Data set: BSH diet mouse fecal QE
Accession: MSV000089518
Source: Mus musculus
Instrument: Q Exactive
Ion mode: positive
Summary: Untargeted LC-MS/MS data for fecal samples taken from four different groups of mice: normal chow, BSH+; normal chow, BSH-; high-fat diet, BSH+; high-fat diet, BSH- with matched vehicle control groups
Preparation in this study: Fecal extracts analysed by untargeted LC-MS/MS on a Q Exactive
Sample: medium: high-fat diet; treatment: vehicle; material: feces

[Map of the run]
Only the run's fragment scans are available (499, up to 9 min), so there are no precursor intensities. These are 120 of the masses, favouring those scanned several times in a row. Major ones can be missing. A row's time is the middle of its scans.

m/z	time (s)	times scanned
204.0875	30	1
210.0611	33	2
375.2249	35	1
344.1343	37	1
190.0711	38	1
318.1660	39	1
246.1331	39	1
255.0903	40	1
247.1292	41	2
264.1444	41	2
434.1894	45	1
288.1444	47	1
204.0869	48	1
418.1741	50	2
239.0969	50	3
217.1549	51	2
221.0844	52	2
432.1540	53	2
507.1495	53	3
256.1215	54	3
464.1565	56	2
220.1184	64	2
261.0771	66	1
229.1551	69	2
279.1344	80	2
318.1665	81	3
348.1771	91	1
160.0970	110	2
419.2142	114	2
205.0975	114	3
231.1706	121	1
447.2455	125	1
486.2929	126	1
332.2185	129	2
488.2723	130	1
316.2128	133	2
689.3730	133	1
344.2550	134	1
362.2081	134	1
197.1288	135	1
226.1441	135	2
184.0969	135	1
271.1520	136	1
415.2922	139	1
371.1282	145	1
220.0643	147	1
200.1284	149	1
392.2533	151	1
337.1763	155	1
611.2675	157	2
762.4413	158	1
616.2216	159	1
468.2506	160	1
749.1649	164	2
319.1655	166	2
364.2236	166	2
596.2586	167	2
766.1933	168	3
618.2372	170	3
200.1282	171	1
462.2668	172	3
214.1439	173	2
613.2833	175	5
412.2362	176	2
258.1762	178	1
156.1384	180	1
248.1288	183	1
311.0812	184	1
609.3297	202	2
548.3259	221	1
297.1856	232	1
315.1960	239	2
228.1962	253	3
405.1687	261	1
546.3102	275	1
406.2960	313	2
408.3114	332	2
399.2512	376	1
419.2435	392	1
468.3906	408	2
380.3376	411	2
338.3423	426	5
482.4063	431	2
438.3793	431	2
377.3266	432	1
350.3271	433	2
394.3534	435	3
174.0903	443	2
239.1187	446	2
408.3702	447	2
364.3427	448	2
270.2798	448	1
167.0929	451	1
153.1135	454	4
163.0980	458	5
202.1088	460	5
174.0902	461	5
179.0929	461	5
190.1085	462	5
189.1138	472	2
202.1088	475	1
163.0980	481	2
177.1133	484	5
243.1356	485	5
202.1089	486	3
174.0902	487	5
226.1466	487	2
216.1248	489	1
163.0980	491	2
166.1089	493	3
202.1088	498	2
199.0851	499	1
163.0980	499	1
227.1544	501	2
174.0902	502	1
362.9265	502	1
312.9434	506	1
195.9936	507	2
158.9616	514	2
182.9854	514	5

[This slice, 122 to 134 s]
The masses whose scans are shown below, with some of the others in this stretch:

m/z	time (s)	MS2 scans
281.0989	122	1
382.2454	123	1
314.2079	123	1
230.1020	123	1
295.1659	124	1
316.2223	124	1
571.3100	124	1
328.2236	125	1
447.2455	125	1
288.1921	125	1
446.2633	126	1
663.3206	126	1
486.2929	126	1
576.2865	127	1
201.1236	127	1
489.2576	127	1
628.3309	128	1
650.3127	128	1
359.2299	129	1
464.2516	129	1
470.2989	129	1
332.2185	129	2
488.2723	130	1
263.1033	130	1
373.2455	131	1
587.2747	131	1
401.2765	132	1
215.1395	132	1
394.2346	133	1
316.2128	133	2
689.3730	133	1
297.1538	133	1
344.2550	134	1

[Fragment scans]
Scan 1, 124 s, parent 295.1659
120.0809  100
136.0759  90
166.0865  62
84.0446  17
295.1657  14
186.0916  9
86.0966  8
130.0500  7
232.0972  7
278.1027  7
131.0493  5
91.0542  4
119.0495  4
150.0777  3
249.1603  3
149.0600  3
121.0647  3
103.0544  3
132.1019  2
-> Tentative: H-Tyr-Leu-OH (C15H22N2O4, [M+H]+), CC(C)CC(NC(=O)C(N)Cc1ccc(O)cc1)C(=O)O, or a close isomer. Compound class: Organic acids and derivatives > Carboxylic acids and derivatives.
Fragment ions: 295.1657 precursor; 249.1603 C14H21N2O2+; 166.0865 C9H12NO2+; 136.0759 C8H10NO+; 132.1019 C6H14NO2+; 121.0647 C8H9O+; 120.0809 C8H10N+; 119.0495 C8H7O+; 91.0542 C7H7+; 86.0966 C5H12N+; 84.0446 C4H6NO+

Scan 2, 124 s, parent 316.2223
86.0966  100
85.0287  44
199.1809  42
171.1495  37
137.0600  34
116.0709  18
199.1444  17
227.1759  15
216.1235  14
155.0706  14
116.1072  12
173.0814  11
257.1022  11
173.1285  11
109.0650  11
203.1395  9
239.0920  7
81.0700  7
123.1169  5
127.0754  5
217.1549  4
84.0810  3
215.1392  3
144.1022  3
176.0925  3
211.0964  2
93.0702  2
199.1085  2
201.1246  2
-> Ion C15H30N3O4+, likely [M+H]+ of C15H29N3O4; structure open.
Fragment ions: 227.1759 C12H23N2O2+; 217.1549 C10H21N2O3+; 216.1235 C10H18NO4+; 203.1395 C9H19N2O3+; 199.1809 C11H23N2O+; 199.1444 C10H19N2O2+; 173.1285 C8H17N2O2+; 173.0814 C8H13O4+; 171.1495 C9H19N2O+; 155.0706 C8H11O3+; 137.0600 C8H9O2+; 127.0754 C7H11O2+; 123.1169 C9H15+; 116.1072 C6H14NO+; 116.0709 C5H10NO2+; 109.0650 C7H9O+; 86.0966 C5H12N+; 85.0287 C4H5O2+; 81.0700 C6H9+
Structure candidates for C15H29N3O4 [M+H]+, most likely first: Leu-Leu-Ala, CC(C)CC(N)C(=O)NC(CC(C)C)C(=O)NC(C)C(=O)O 0.13; Leu-Ile-Ala, CCC(C)C(NC(=O)C(N)CC(C)C)C(=O)NC(C)C(=O)O 0.06; Ile-Leu-Ala, CCC(C)C(N)C(=O)NC(CC(C)C)C(=O)NC(C)C(=O)O 0.05; Ile-Ile-Ala, CCC(C)C(N)C(=O)NC(C(=O)NC(C)C(=O)O)C(C)CC 0.04; other 0.72

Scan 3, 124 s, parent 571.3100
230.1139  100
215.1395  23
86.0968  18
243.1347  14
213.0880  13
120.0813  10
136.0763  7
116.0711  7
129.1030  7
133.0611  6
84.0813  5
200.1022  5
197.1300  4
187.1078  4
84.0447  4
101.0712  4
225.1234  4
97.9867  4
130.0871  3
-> Tentatively CCC(C)C(NC(=O)C(N)CCC(=O)O)C(=O)NC(C(=O)N1CCCC1C(=O)NC(CC(N)=O)C(=O)O)C(C)C or a related isomer (C25H42N6O9, [M+H]+). Likely class: Polypeptides.
Fragment ions: 230.1139 C9H16N3O4+; 215.1395 C10H19N2O3+; 187.1078 C8H15N2O3+; 136.0763 C8H10NO+; 133.0611 C4H9N2O3+; 129.1030 C6H13N2O+; 120.0813 C8H10N+; 116.0711 C5H10NO2+; 86.0968 C5H12N+; 84.0813 C5H10N+; 84.0447 C4H6NO+
Structure candidates for C25H42N6O9 [M+H]+, most likely first: CCC(C)C(NC(=O)C(N)CCC(=O)O)C(=O)NC(C(=O)N1CCCC1C(=O)NC(CC(N)=O)C(=O)O)C(C)C 0.28; other 0.72

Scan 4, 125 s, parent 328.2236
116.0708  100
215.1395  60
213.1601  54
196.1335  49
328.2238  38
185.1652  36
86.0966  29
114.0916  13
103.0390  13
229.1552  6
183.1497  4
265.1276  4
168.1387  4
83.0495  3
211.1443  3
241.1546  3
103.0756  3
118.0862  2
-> Ion C16H30N3O4+, likely [M+H]+ of C16H29N3O4; structure open. Likely class: Carboxylic acids and derivatives.
Fragment ions: 328.2238 precursor; 229.1552 C11H21N2O3+; 215.1395 C10H19N2O3+; 213.1601 C11H21N2O2+; 196.1335 C11H18NO2+; 185.1652 C10H21N2O+; 183.1497 C10H19N2O+; 116.0708 C5H10NO2+; 114.0916 C6H12NO+; 103.0390 C4H7O3+; 86.0966 C5H12N+
Structure candidates for C16H29N3O4 [M+H]+, most likely first: CC(C)C(NC(=O)CCCCCN)C(=O)N1CCCC1C(=O)O (in silico) 0.07; Leu-Val-Pro, CC(C)CC(N)C(=O)NC(C(=O)N1CCCC1C(=O)O)C(C)C 0.04; other 0.89

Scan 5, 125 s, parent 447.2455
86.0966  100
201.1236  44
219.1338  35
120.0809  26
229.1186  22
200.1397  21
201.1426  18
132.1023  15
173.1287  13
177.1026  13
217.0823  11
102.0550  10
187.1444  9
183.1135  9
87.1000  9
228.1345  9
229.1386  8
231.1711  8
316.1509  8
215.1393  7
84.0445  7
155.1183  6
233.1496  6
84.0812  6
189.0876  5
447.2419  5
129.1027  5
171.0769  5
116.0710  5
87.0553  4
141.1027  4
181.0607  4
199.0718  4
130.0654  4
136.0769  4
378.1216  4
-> Ion C19H35N4O8+, likely [M+H]+ of C19H34N4O8; structure open.
Fragment ions: 447.2419 precursor; 316.1509 C13H22N3O6+; 233.1496 C10H21N2O4+; 231.1711 C11H23N2O3+; 229.1186 C10H17N2O4+; 228.1345 C10H18N3O3+; 219.1338 C9H19N2O4+; 217.0823 C8H13N2O5+; 215.1393 C10H19N2O3+; 201.1236 C9H17N2O3+; 200.1397 C9H18N3O2+; 189.0876 C7H13N2O4+; 187.1444 C9H19N2O2+; 183.1135 C9H15N2O2+; 181.0607 C8H9N2O3+; 177.1026 C10H13N2O+; 173.1287 C8H17N2O2+; 171.0769 C7H11N2O3+; 155.1183 C8H15N2O+; 141.1027 C7H13N2O+; 132.1023 C6H14NO2+; 129.1027 C6H13N2O+; 120.0809 C8H10N+; 116.0710 C5H10NO2+; 102.0550 C4H8NO2+; 87.0553 C3H7N2O+; 86.0966 C5H12N+; 84.0812 C5H10N+; 84.0445 C4H6NO+

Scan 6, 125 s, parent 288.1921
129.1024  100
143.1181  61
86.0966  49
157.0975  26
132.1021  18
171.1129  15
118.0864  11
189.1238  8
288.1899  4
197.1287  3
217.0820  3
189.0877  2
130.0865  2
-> Ion C13H26N3O4+, likely [M+H]+ of C13H25N3O4; structure open.
Fragment ions: 288.1899 precursor; 189.1238 C8H17N2O3+; 171.1129 C8H15N2O2+; 157.0975 C7H13N2O2+; 143.1181 C7H15N2O+; 132.1021 C6H14NO2+; 129.1024 C6H13N2O+; 118.0864 C5H12NO2+; 86.0966 C5H12N+
Structure candidates for C13H25N3O4 [M+H]+, most likely first: Gly-Val-Leu, CC(C)CC(NC(=O)C(NC(=O)CN)C(C)C)C(=O)O 0.10; Gly-Leu-Val, CC(C)CC(NC(=O)CN)C(=O)NC(C(=O)O)C(C)C 0.08; Leu-Gly-Val, CC(C)CC(N)C(=O)NCC(=O)NC(C(=O)O)C(C)C 0.07; Gly-Ile-Val, CCC(C)C(NC(=O)CN)C(=O)NC(C(=O)O)C(C)C 0.06; Gly-Val-Ile, CCC(C)C(NC(=O)C(NC(=O)CN)C(C)C)C(=O)O 0.05; other 0.64

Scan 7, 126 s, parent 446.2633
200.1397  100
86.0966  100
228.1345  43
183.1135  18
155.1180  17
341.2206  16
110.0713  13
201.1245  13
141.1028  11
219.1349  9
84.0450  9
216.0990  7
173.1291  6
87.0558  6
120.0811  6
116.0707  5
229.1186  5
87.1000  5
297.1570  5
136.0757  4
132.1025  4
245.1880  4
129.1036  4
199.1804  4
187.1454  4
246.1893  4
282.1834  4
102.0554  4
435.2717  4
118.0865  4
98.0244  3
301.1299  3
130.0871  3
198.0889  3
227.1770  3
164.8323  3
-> Ion C19H36N5O7+, likely [M+H]+ of C19H35N5O7; structure open. Likely class: Polypeptides.
Fragment ions: 297.1570 C13H21N4O4+; 229.1186 C10H17N2O4+; 228.1345 C10H18N3O3+; 219.1349 C9H19N2O4+; 216.0990 C8H14N3O4+; 201.1245 C9H17N2O3+; 200.1397 C9H18N3O2+; 199.1804 C11H23N2O+; 183.1135 C9H15N2O2+; 173.1291 C8H17N2O2+; 155.1180 C8H15N2O+; 141.1028 C7H13N2O+; 136.0757 C8H10NO+; 132.1025 C6H14NO2+; 120.0811 C8H10N+; 116.0707 C5H10NO2+; 110.0713 C5H8N3+; 87.0558 C3H7N2O+; 86.0966 C5H12N+; 84.0450 C4H6NO+
Structure candidates for C19H35N5O7 [M+H]+, most likely first: Asn-Leu-Leu-Ser, CC(C)CC(NC(=O)C(N)CC(N)=O)C(=O)NC(CC(C)C)C(=O)NC(CO)C(=O)O 0.15; other 0.85

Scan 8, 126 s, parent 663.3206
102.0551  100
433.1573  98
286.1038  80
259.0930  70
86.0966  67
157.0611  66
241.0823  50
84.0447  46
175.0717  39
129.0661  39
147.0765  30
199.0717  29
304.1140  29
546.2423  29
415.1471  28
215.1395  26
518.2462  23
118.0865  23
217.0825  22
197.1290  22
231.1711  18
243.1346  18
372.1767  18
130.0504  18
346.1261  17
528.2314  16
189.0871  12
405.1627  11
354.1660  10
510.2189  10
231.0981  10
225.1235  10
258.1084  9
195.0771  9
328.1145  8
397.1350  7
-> Ion C27H47N6O13+, likely [M+H]+ of C27H46N6O13; structure open.
Fragment ions: 546.2423 C22H36N5O11+; 528.2314 C22H34N5O10+; 518.2462 C21H36N5O10+; 510.2189 C21H36NO13+; 433.1573 C16H25N4O10+; 415.1471 C16H23N4O9+; 405.1627 C15H25N4O9+; 372.1767 C16H26N3O7+; 354.1660 C16H24N3O6+; 328.1145 C13H18N3O7+; 304.1140 C11H18N3O7+; 286.1038 C11H16N3O6+; 259.0930 C10H15N2O6+; 258.1084 C10H16N3O5+; 241.0823 C10H13N2O5+; 231.1711 C11H23N2O3+; 231.0981 C9H15N2O5+; 225.1235 C11H17N2O3+; 217.0825 C8H13N2O5+; 215.1395 C10H19N2O3+; 199.0717 C8H11N2O4+; 197.1290 C10H17N2O2+; 195.0771 C9H11N2O3+; 189.0871 C7H13N2O4+; 175.0717 C6H11N2O4+; 157.0611 C6H9N2O3+; 147.0765 C5H11N2O3+; 130.0504 C5H8NO3+; 129.0661 C5H9N2O2+; 118.0865 C5H12NO2+; 102.0551 C4H8NO2+; 86.0966 C5H12N+; 84.0447 C4H6NO+

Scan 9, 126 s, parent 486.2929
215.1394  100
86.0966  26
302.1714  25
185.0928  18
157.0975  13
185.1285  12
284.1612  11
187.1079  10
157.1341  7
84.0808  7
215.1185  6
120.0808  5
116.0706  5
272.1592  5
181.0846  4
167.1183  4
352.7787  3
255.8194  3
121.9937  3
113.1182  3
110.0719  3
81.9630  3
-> Ion C22H40N5O7+, likely [M+H]+ of C22H39N5O7; structure open. Likely class: Polypeptides.
Fragment ions: 302.1714 C13H24N3O5+; 284.1612 C13H22N3O4+; 215.1394 C10H19N2O3+; 215.1185 C13H15N2O+; 187.1079 C8H15N2O3+; 185.1285 C9H17N2O2+; 185.0928 C8H13N2O3+; 157.1341 C8H17N2O+; 157.0975 C7H13N2O2+; 120.0808 C8H10N+; 116.0706 C5H10NO2+; 86.0966 C5H12N+; 84.0808 C5H10N+
Structure candidates for C22H39N5O7 [M+H]+, most likely first: CC(C)CC(N)C(=O)NC(C)C(=O)NC(CO)C(=O)N1CCCC1C(=O)NC(C(=O)O)C(C)C (in silico) 0.09; CC(C)CC(NC(=O)C(C)N)C(=O)NC(CO)C(=O)N1CCCC1C(=O)NC(C(=O)O)C(C)C (in silico) 0.03; other 0.88

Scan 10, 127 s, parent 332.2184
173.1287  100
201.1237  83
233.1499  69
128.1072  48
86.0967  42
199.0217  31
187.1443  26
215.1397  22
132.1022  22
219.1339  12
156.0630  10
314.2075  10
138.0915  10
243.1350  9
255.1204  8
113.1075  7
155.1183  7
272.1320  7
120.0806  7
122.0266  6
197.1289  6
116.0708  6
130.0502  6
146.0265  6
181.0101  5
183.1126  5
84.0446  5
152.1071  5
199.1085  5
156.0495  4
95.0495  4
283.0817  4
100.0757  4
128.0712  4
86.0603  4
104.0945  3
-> Ion C15H30N3O5+, likely [M+H]+ of C15H29N3O5; structure open. Likely class: Polypeptides.
Fragment ions: 314.2075 C15H28N3O4+; 243.1350 C11H19N2O4+; 233.1499 C10H21N2O4+; 219.1339 C9H19N2O4+; 215.1397 C10H19N2O3+; 201.1237 C9H17N2O3+; 199.1085 C9H15N2O3+; 197.1289 C10H17N2O2+; 187.1443 C9H19N2O2+; 183.1126 C9H15N2O2+; 173.1287 C8H17N2O2+; 155.1183 C8H15N2O+; 152.1071 C9H14NO+; 138.0915 C8H12NO+; 132.1022 C6H14NO2+; 130.0502 C5H8NO3+; 128.1072 C7H14NO+; 120.0806 C8H10N+; 116.0708 C5H10NO2+; 113.1075 C6H13N2+; 86.0967 C5H12N+; 84.0446 C4H6NO+
Structure candidates for C15H29N3O5 [M+H]+, most likely first: Val-Thr-Ile, CCC(C)C(NC(=O)C(NC(=O)C(N)C(C)C)C(C)O)C(=O)O 0.08; Val-Thr-Leu, CC(C)CC(NC(=O)C(NC(=O)C(N)C(C)C)C(C)O)C(=O)O 0.06; other 0.86

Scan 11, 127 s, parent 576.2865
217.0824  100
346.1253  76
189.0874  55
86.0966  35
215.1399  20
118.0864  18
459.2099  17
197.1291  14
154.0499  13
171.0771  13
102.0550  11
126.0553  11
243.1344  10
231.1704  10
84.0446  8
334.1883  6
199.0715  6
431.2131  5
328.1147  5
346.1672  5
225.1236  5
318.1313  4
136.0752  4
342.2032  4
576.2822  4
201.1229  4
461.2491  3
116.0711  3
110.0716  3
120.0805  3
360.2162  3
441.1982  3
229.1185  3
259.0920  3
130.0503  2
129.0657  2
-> Ion C24H42N5O11+, likely [M+H]+ of C24H41N5O11; structure open. Likely class: Carboxylic acids and derivatives.
Fragment ions: 576.2822 precursor; 459.2099 C19H31N4O9+; 431.2131 C18H31N4O8+; 346.1253 C13H20N3O8+; 334.1883 C16H24N5O3+; 328.1147 C13H18N3O7+; 243.1344 C11H19N2O4+; 231.1704 C11H23N2O3+; 225.1236 C11H17N2O3+; 217.0824 C8H13N2O5+; 215.1399 C10H19N2O3+; 199.0715 C8H11N2O4+; 197.1291 C10H17N2O2+; 189.0874 C7H13N2O4+; 171.0771 C7H11N2O3+; 154.0499 C7H8NO3+; 136.0752 C8H10NO+; 126.0553 C6H8NO2+; 118.0864 C5H12NO2+; 102.0550 C4H8NO2+; 86.0966 C5H12N+; 84.0446 C4H6NO+

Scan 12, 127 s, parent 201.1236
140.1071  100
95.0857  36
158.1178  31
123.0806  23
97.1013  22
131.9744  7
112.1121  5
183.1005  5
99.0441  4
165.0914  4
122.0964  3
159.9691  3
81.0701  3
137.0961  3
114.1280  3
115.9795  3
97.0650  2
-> Composition C9H17N2O3+; not identified further. Possibly formed in the source.
Fragment ions: 158.1178 C8H16NO2+; 140.1071 C8H14NO+; 123.0806 C8H11O+; 112.1121 C7H14N+; 97.1013 C7H13+; 95.0857 C7H11+

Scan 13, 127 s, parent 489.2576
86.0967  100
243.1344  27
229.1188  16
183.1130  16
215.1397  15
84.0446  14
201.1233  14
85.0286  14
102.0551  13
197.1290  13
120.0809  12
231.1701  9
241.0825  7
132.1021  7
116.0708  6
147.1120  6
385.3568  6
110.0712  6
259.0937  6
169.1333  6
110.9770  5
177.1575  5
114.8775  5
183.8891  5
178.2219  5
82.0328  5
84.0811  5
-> Ion C21H37N4O9+, likely [M+H]+ of C21H36N4O9; structure open. Likely class: Polypeptides.
Fragment ions: 259.0937 C10H15N2O6+; 243.1344 C11H19N2O4+; 241.0825 C10H13N2O5+; 231.1701 C11H23N2O3+; 229.1188 C10H17N2O4+; 215.1397 C10H19N2O3+; 201.1233 C9H17N2O3+; 197.1290 C10H17N2O2+; 183.1130 C9H15N2O2+; 169.1333 C9H17N2O+; 132.1021 C6H14NO2+; 120.0809 C8H10N+; 116.0708 C5H10NO2+; 110.0712 C5H8N3+; 102.0551 C4H8NO2+; 86.0967 C5H12N+; 85.0286 C4H5O2+; 84.0811 C5H10N+; 84.0446 C4H6NO+

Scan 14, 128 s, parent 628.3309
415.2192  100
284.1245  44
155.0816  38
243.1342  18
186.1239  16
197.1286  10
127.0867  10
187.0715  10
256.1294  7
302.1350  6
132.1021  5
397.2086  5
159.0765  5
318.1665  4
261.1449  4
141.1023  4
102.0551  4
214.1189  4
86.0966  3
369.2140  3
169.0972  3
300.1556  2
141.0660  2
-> Ion C27H46N7O10+, likely [M+H]+ of C27H45N7O10; structure open.
Fragment ions: 415.2192 C18H31N4O7+; 302.1350 C12H20N3O6+; 284.1245 C12H18N3O5+; 256.1294 C11H18N3O4+; 243.1342 C11H19N2O4+; 197.1286 C10H17N2O2+; 187.0715 C7H11N2O4+; 186.1239 C8H16N3O2+; 159.0765 C6H11N2O3+; 155.0816 C7H11N2O2+; 132.1021 C6H14NO2+; 127.0867 C6H11N2O+
Structure candidates for C27H45N7O10 [M+H]+, most likely first: CCC(C)C(NC(=O)C(CCC(=O)O)NC(=O)CNC(=O)C1CCCN1C(=O)C(NC(=O)C(N)CC(N)=O)C(C)C)C(=O)O (in silico) 0.08; CC(C)CC(NC(=O)C(CCC(=O)O)NC(=O)CNC(=O)C1CCCN1C(=O)C(NC(=O)C(N)CC(N)=O)C(C)C)C(=O)O (in silico) 0.03; other 0.89

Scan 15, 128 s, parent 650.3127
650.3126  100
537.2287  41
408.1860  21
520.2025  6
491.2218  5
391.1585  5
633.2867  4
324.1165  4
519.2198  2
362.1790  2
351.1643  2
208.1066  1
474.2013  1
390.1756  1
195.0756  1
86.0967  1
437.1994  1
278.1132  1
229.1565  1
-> Appears at about the same time as scan 14, and together they fit one molecule, C27H45N7O10, as [M+H]+ there and [M+Na]+ here. So this ion is probably C27H45N7NaO10+.
Fragment ions: 650.3126 precursor; 633.2867 C27H42N6NaO10+; 537.2287 C21H34N6NaO9+; 520.2025 C21H31N5NaO9+; 491.2218 C20H32N6NaO7+

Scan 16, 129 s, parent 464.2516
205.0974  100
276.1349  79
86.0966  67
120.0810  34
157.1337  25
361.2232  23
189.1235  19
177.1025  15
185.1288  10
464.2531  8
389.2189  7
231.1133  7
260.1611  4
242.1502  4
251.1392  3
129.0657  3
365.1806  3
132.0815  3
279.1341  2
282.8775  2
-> Ion C22H34N5O6+, likely [M+H]+ of C22H33N5O6; structure open. Likely class: Polypeptides.
Fragment ions: 464.2531 precursor; 389.2189 C20H29N4O4+; 361.2232 C19H29N4O3+; 276.1349 C14H18N3O3+; 231.1133 C13H15N2O2+; 205.0974 C11H13N2O2+; 189.1235 C8H17N2O3+; 185.1288 C9H17N2O2+; 177.1025 C10H13N2O+; 157.1337 C8H17N2O+; 120.0810 C8H10N+; 86.0966 C5H12N+
Structure candidates for C22H33N5O6 [M+H]+, most likely first: CCC(C)C(NC(=O)C(C)NC(=O)CNC(=O)C(N)Cc1ccccc1)C(=O)NCC(=O)O (in silico) 0.16; other 0.84

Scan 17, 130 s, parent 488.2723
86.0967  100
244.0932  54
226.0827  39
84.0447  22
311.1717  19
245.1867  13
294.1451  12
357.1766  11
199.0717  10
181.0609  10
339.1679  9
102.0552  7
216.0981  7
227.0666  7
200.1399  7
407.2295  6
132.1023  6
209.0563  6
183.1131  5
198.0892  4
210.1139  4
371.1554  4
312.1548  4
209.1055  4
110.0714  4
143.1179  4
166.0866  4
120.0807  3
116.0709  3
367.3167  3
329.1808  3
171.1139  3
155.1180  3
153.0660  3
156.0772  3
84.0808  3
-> Ion C21H38N5O8+, likely [M+H]+ of C21H37N5O8; structure open. Likely class: Polypeptides.
Fragment ions: 407.2295 C20H31N4O5+; 371.1554 C15H23N4O7+; 357.1766 C15H25N4O6+; 311.1717 C14H23N4O4+; 294.1451 C14H20N3O4+; 245.1867 C12H25N2O3+; 244.0932 C9H14N3O5+; 227.0666 C9H11N2O5+; 226.0827 C9H12N3O4+; 216.0981 C8H14N3O4+; 209.0563 C9H9N2O4+; 200.1399 C9H18N3O2+; 199.0717 C8H11N2O4+; 183.1131 C9H15N2O2+; 181.0609 C8H9N2O3+; 132.1023 C6H14NO2+; 102.0552 C4H8NO2+; 86.0967 C5H12N+; 84.0447 C4H6NO+

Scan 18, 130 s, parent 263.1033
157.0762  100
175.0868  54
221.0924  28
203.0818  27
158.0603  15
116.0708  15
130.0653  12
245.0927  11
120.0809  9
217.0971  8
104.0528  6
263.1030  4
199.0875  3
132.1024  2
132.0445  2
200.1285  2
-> Ion C13H15N2O4+, likely [M+H]+ of C13H14N2O4; structure open. Likely class: Indoles and derivatives.
Fragment ions: 263.1030 precursor; 245.0927 C13H13N2O3+; 221.0924 C11H13N2O3+; 217.0971 C12H13N2O2+; 203.0818 C11H11N2O2+; 175.0868 C10H11N2O+; 158.0603 C10H8NO+; 157.0762 C10H9N2+; 130.0653 C9H8N+; 120.0809 C8H10N+; 116.0708 C5H10NO2+
Structure candidates for C13H14N2O4 [M+H]+, most likely first: CC(=O)N1C(C(=O)O)CC2(O)c3ccccc3NC12 0.40; 2-acetamido-3-(2-oxo-1,3-dihydroindol-3-yl)propanoic acid, CC(=O)NC(CC1C(=O)Nc2ccccc21)C(=O)O 0.16; other 0.44

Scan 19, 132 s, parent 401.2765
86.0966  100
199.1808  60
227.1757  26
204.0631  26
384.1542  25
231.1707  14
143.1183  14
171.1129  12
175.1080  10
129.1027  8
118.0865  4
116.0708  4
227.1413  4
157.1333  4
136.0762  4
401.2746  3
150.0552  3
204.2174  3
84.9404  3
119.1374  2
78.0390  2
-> Ion C19H37N4O5+, likely [M+H]+ of C19H36N4O5; structure open. Likely class: Polypeptides.
Fragment ions: 401.2746 precursor; 231.1707 C11H23N2O3+; 227.1757 C12H23N2O2+; 199.1808 C11H23N2O+; 175.1080 C7H15N2O3+; 171.1129 C8H15N2O2+; 143.1183 C7H15N2O+; 129.1027 C6H13N2O+; 118.0865 C5H12NO2+; 116.0708 C5H10NO2+; 86.0966 C5H12N+

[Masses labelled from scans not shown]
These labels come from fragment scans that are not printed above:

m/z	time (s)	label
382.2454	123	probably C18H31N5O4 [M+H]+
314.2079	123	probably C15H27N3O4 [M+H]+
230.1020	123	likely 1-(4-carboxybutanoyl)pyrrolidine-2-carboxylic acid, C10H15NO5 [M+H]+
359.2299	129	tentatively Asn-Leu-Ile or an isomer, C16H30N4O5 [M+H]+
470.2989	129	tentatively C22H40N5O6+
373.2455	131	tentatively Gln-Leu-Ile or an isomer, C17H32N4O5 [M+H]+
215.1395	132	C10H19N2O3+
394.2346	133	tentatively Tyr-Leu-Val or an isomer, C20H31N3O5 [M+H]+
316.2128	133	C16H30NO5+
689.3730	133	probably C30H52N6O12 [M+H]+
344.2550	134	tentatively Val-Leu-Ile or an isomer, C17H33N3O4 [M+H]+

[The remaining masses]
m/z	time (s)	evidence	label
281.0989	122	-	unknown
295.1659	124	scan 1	tentatively H-Tyr-Leu-OH or an isomer, C15H22N2O4 [M+H]+
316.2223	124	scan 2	probably C15H29N3O4 [M+H]+
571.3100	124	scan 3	tentatively CCC(C)C(NC(=O)C(N)CCC(=O)O)C(=O)NC(C(=O)N1CCCC1C(=O)NC(CC(N)=O)C(=O)O)C(C)C or an isomer, C25H42N6O9 [M+H]+
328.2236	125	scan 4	probably C16H29N3O4 [M+H]+
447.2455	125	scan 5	probably C19H34N4O8 [M+H]+
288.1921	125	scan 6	probably C13H25N3O4 [M+H]+
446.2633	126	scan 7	probably C19H35N5O7 [M+H]+
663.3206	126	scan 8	probably C27H46N6O13 [M+H]+
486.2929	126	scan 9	probably C22H39N5O7 [M+H]+
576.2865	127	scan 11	probably C24H41N5O11 [M+H]+
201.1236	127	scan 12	C9H17N2O3+
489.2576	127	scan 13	probably C21H36N4O9 [M+H]+
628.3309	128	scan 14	probably C27H45N7O10 [M+H]+
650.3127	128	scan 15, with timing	probably [M+Na]+ of the molecule that gives 628.3309 (C27H45N7O10)
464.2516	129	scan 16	probably C22H33N5O6 [M+H]+
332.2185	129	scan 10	probably C15H29N3O5 [M+H]+
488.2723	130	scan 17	probably C21H37N5O8 [M+H]+
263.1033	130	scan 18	probably C13H14N2O4 [M+H]+
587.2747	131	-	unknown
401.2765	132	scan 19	probably C19H36N4O5 [M+H]+
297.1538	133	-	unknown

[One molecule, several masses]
- At 128 s, 2 masses probably come from one molecule, C27H45N7O10: 628.3309 [M+H]+ and 650.3127 [M+Na]+.